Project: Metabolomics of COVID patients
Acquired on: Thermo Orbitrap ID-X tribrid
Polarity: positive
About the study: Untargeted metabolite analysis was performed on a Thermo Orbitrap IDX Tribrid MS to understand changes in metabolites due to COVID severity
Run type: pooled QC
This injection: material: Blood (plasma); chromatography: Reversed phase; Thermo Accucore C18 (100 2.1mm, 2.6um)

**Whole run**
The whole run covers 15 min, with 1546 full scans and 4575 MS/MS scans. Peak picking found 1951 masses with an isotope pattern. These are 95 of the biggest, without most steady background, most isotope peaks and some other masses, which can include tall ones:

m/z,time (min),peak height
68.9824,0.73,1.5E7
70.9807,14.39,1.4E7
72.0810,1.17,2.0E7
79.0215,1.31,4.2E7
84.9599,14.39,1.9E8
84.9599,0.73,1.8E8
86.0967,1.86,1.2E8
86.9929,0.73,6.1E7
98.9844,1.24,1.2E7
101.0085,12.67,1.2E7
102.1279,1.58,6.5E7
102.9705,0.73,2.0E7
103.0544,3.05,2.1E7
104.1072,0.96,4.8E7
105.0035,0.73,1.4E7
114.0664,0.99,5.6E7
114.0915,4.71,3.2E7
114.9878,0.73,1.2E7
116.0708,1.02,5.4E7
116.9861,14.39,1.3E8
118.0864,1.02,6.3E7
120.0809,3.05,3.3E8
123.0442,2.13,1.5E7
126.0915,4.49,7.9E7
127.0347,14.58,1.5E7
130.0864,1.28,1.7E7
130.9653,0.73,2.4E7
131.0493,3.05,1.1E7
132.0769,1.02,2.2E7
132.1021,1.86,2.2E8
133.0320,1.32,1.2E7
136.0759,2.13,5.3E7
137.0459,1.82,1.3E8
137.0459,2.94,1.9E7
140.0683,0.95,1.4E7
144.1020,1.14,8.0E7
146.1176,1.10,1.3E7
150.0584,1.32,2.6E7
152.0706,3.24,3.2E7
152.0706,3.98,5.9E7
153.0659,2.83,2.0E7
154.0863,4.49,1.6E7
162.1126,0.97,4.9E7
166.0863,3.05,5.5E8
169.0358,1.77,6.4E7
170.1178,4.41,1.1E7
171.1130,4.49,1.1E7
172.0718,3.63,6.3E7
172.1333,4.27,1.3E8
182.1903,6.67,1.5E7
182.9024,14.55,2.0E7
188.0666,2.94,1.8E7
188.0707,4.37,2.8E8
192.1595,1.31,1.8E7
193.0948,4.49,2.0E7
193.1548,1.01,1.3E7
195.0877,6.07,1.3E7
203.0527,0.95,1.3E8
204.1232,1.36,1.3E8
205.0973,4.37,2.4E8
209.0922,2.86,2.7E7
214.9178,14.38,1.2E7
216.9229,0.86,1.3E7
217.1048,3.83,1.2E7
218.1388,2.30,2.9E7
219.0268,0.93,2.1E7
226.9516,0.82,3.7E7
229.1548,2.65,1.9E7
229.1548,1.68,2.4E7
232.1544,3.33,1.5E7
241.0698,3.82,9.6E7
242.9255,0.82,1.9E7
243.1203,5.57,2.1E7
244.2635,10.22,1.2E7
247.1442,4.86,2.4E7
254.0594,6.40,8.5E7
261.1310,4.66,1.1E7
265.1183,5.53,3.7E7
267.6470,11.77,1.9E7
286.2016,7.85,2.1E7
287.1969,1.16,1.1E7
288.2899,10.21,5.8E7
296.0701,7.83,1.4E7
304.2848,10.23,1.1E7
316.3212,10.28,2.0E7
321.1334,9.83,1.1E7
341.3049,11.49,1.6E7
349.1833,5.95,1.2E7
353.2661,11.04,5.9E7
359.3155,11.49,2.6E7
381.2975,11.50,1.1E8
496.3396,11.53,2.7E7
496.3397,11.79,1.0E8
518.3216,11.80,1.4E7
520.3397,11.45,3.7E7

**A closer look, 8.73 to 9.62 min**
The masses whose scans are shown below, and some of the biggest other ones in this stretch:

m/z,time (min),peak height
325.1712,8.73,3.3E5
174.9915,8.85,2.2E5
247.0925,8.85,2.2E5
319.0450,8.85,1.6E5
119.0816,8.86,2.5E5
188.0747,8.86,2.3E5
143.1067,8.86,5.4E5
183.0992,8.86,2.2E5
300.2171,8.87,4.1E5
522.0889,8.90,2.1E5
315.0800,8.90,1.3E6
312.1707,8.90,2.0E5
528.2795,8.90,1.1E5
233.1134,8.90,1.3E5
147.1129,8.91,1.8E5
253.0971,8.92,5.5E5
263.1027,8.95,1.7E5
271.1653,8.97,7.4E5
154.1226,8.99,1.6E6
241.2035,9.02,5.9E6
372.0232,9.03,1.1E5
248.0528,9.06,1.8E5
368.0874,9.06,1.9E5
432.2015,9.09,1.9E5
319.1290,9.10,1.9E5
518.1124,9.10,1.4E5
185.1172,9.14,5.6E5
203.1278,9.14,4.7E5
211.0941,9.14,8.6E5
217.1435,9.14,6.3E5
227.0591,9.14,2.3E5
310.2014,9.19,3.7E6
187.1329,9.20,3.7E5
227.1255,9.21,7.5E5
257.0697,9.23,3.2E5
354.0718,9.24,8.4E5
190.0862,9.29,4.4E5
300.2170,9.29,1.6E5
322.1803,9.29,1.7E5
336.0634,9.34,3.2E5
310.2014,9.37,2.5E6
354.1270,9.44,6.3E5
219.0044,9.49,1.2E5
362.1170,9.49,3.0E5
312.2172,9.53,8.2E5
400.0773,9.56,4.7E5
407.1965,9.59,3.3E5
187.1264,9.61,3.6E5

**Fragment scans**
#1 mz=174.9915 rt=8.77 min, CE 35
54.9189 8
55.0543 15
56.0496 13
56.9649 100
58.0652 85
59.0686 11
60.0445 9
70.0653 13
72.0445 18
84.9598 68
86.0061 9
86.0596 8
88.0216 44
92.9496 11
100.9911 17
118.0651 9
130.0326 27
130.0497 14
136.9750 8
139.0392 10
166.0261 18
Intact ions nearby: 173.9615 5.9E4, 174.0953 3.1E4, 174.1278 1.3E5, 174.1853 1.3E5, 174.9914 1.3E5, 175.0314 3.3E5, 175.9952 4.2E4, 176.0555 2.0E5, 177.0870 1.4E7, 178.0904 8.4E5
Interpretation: Reads as calcium adduct ion (CaC4H7O5+). The spectrum may be mixed.

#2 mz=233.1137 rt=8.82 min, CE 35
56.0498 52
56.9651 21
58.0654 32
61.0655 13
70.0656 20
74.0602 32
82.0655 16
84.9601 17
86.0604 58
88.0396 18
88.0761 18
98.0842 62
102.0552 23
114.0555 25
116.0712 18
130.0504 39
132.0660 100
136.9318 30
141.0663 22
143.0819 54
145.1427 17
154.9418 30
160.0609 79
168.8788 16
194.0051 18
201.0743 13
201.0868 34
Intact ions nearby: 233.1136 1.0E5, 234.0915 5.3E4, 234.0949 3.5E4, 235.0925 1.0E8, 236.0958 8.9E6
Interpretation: Losses from the precursor: CH4O to 201.0868. Tentative composition C9H17N2O5+.

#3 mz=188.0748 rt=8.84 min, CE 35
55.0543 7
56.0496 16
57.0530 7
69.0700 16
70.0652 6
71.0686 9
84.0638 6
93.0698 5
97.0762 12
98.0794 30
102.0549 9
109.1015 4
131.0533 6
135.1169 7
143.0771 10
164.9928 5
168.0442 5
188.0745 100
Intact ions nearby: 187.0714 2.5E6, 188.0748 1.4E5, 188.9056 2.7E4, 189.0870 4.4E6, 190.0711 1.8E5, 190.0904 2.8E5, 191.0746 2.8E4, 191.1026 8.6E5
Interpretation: Ion formula C7H11N2O4+; adduct and structure open. What was isolated is the M+1 isotope of that ion.

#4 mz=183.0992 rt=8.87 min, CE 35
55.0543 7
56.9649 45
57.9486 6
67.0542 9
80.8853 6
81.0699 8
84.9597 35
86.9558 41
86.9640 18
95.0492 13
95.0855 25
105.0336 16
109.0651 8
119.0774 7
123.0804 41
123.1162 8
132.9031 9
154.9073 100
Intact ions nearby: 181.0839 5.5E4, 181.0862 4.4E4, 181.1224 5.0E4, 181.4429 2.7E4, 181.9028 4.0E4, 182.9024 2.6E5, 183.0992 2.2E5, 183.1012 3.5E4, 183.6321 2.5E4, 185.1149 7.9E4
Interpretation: By mass alone: 109.0651 C7H9O+, 55.0543 C4H7+. No formula scored well. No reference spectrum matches. The spectrum may be mixed.

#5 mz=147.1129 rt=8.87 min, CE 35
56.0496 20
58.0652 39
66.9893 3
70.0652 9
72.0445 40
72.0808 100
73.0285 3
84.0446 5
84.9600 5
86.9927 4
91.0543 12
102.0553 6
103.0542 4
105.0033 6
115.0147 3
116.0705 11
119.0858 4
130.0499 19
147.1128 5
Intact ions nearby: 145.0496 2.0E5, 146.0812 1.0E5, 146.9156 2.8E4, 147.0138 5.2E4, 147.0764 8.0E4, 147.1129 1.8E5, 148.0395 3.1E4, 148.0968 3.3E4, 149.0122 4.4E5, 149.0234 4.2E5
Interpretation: Ion formula C6H15N2O2+; adduct and structure open.

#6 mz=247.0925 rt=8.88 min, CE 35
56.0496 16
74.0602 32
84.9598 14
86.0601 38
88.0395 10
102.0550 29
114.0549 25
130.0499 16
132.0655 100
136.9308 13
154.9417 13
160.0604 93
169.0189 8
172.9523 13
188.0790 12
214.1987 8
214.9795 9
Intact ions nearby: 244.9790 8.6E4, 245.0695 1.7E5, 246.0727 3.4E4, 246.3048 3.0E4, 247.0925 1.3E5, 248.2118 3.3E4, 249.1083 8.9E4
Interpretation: Ion formula C9H15N2O6+; adduct and structure open.
Possible structures (probability): O=C(O)CN(CO)CCN(CC(=O)O)CC(=O)O as [M+H-H2O]+, p=0.24; C=[N+](CCN(CC(=O)O)CC(=O)O)CC(=O)O as [M]+, p=0.09; O=C(O)CN(CCN1COC(=O)C1)CC(=O)O as [M+H]+ (in silico), p=0.03; none of these, p=0.64

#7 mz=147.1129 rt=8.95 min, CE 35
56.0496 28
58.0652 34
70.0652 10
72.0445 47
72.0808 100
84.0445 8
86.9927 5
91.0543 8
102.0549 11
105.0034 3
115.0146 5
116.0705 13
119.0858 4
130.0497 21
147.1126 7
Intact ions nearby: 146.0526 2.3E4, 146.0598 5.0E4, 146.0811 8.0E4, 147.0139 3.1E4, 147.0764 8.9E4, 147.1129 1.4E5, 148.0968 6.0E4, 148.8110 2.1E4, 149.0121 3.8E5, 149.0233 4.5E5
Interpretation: Ion formula C6H15N2O2+; adduct and structure open.

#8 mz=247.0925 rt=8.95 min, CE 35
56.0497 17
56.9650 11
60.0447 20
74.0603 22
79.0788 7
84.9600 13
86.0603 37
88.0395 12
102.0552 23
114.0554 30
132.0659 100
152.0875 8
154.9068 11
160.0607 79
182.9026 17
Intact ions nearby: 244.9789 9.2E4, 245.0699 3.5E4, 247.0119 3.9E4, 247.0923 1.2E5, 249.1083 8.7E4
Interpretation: Ion formula C9H15N2O6+; adduct and structure open.
Possible structures (probability): O=C(O)CN(CO)CCN(CC(=O)O)CC(=O)O as [M+H-H2O]+, p=0.17; C=[N+](CCN(CC(=O)O)CC(=O)O)CC(=O)O as [M]+, p=0.06; none of these, p=0.77

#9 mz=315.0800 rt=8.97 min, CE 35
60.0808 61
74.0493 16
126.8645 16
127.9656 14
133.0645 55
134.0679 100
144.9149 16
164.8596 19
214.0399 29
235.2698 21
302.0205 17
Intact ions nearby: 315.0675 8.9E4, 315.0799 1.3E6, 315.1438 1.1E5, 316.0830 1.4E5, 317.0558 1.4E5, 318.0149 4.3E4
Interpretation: [M+Na]+ of C10H16N2O8; best candidate, uncertain: EDTA, O=C(O)CN(CCN(CC(=O)O)CC(=O)O)CC(=O)O. Likely class: Carboxylic acids and derivatives. This scan alone may not settle the call.
Possible structures for C10H16N2O8 [M+Na]+ (probability): EDTA, O=C(O)CN(CCN(CC(=O)O)CC(=O)O)CC(=O)O, p=0.60; none of these, p=0.40

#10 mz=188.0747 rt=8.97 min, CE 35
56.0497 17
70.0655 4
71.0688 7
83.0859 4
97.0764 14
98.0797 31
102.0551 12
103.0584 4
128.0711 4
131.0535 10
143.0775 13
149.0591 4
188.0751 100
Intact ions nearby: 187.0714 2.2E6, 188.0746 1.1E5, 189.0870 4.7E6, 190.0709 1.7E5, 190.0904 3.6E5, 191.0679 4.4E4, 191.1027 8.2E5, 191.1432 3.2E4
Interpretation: Ion formula C7H11N2O4+; adduct and structure open. What was isolated is the M+1 isotope of that ion.

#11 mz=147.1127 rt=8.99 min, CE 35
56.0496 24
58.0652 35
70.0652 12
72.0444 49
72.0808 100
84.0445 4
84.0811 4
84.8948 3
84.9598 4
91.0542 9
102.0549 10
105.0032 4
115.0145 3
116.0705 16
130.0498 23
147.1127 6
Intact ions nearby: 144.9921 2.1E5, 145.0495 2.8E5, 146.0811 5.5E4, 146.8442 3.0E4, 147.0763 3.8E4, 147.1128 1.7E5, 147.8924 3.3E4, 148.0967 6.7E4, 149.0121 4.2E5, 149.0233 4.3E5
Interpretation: Ion formula C6H15N2O2+; adduct and structure open.

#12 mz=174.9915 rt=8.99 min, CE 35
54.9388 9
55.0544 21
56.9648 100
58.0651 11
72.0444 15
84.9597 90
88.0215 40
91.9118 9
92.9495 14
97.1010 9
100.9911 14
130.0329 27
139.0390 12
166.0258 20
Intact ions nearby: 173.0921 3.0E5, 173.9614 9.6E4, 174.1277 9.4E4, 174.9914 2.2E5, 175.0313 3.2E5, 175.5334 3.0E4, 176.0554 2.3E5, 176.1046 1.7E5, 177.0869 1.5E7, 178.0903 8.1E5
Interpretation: No formula scored well. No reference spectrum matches. The spectrum may be mixed.

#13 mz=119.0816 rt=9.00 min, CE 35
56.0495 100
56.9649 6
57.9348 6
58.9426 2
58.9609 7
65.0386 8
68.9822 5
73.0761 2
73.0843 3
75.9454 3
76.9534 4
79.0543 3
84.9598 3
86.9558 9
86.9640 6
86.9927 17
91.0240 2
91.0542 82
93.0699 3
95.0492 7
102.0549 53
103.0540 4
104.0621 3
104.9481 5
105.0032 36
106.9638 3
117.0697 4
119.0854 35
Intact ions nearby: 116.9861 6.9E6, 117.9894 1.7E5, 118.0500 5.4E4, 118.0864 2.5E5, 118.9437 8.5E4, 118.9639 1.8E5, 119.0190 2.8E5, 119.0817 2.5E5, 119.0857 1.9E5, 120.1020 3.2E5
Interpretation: Losses from the precursor: NH3 to 102.0549. Likely formula C4H10N2O2 ([M+H]+, ion C4H11N2O2+). Likely class: Carboxylic acids and derivatives. The spectrum may be mixed.
Possible structures for C4H10N2O2 [M+H]+ (probability): 2,4-Diaminobutyric acid, NCCC(N)C(=O)O, p=0.47; N-(2-Aminoethyl)glycine, NCCNCC(=O)O, p=0.15; 2,3-diaminobutanoic acid, CC(N)C(N)C(=O)O, p=0.03; none of these, p=0.35

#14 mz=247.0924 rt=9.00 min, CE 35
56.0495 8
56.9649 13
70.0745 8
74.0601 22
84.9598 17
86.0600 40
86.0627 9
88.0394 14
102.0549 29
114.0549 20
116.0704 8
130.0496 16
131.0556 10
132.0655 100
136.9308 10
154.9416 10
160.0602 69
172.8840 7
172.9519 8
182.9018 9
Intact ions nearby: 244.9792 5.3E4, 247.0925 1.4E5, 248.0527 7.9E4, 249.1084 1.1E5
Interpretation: Ion formula C9H15N2O6+; adduct and structure open.
Possible structures (probability): O=C(O)CN(CO)CCN(CC(=O)O)CC(=O)O as [M+H-H2O]+, p=0.24; C=[N+](CCN(CC(=O)O)CC(=O)O)CC(=O)O as [M]+, p=0.09; O=C(O)CN(CCN1COC(=O)C1)CC(=O)O as [M+H]+ (in silico), p=0.03; none of these, p=0.64

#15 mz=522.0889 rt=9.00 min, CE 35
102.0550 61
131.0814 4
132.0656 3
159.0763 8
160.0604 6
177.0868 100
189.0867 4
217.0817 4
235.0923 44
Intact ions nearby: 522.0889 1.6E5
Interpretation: By mass alone: 160.0604 C6H10NO4+, 159.0763 C6H11N2O3+, 102.0550 C4H8NO2+. Tentative formulas, best first: C14H26N3O14P2+ 0.46. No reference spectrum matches.

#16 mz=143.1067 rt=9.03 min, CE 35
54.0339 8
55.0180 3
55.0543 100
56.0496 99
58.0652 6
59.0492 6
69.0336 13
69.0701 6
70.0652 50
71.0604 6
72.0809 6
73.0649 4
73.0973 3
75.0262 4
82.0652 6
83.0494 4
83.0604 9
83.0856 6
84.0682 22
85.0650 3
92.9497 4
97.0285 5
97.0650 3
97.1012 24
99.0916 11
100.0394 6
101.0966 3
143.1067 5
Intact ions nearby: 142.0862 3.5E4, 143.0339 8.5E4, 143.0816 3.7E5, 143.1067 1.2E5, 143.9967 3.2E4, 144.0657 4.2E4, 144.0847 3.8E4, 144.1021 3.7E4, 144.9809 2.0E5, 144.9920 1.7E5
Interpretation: By mass alone: 99.0916 C5H11N2+, 97.1012 C7H13+, 70.0652 C4H8N+, 69.0336 C4H5O+, 55.0543 C4H7+. No formula scored well. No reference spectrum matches. The spectrum may be mixed.

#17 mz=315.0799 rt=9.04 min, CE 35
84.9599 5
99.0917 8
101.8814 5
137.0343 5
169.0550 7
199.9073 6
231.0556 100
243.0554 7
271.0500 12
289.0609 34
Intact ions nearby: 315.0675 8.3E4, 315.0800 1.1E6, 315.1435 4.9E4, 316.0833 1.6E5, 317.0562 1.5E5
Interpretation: Ion formula C10H16N2NaO8+; adduct and structure open. This scan alone may not settle the call. Much of the strong signal is not assigned to this ion.

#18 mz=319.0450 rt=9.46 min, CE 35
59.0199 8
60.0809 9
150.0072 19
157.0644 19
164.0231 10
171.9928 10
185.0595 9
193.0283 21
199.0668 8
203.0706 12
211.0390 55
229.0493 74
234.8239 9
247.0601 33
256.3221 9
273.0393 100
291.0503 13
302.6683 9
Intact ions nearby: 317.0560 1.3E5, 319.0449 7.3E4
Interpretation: Ion formula C15H11O8+; adduct and structure open.

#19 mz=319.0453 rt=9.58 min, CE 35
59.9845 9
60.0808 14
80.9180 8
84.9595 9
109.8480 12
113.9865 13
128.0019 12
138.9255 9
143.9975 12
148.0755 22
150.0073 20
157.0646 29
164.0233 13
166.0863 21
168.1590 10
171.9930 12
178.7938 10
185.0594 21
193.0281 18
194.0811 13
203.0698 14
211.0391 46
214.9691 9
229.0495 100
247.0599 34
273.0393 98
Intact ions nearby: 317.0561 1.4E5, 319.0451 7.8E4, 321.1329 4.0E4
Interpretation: Losses from the precursor: CH2O2 to 273.0393. Likely formula C15H10O8 ([M+H]+, ion C15H11O8+).

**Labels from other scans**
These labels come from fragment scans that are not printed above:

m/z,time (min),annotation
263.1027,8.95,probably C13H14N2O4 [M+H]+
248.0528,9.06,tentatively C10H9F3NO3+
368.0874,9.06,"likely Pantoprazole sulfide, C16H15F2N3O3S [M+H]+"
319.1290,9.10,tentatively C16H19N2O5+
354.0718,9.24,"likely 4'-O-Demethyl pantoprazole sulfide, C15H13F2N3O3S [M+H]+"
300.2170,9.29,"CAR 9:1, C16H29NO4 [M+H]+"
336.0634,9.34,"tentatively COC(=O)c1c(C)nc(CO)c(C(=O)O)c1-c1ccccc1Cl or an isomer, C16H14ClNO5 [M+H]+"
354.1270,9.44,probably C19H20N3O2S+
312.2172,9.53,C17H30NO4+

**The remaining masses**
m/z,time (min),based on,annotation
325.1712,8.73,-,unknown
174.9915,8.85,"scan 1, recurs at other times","probably a calcium adduct ion (perhaps background, or a peak's tail)"
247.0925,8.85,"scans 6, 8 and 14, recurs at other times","C9H15N2O6+ (perhaps background, or a peak's tail)"
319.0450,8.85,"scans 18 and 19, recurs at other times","probably C15H10O8 [M+H]+ (perhaps background, or a peak's tail)"
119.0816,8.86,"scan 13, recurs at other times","probably C4H10N2O2 [M+H]+ (the spectrum may be mixed) (perhaps background, or a peak's tail)"
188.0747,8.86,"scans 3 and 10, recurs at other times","perhaps an isotope peak of C7H11N2O4+ (perhaps background, or a peak's tail)"
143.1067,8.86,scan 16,unknown
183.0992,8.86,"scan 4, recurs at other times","unknown (perhaps background, or a peak's tail)"
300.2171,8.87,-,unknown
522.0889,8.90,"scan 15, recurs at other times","unknown (perhaps background, or a peak's tail)"
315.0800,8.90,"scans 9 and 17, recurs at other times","tentatively EDTA, C10H16N2O8 [M+Na]+, usually a lab contaminant (perhaps background, or a peak's tail)"
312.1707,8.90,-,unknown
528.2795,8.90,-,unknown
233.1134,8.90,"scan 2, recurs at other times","tentatively C9H17N2O5+ (perhaps background, or a peak's tail)"
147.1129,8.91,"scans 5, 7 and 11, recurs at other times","C6H15N2O2+ (perhaps background, or a peak's tail)"
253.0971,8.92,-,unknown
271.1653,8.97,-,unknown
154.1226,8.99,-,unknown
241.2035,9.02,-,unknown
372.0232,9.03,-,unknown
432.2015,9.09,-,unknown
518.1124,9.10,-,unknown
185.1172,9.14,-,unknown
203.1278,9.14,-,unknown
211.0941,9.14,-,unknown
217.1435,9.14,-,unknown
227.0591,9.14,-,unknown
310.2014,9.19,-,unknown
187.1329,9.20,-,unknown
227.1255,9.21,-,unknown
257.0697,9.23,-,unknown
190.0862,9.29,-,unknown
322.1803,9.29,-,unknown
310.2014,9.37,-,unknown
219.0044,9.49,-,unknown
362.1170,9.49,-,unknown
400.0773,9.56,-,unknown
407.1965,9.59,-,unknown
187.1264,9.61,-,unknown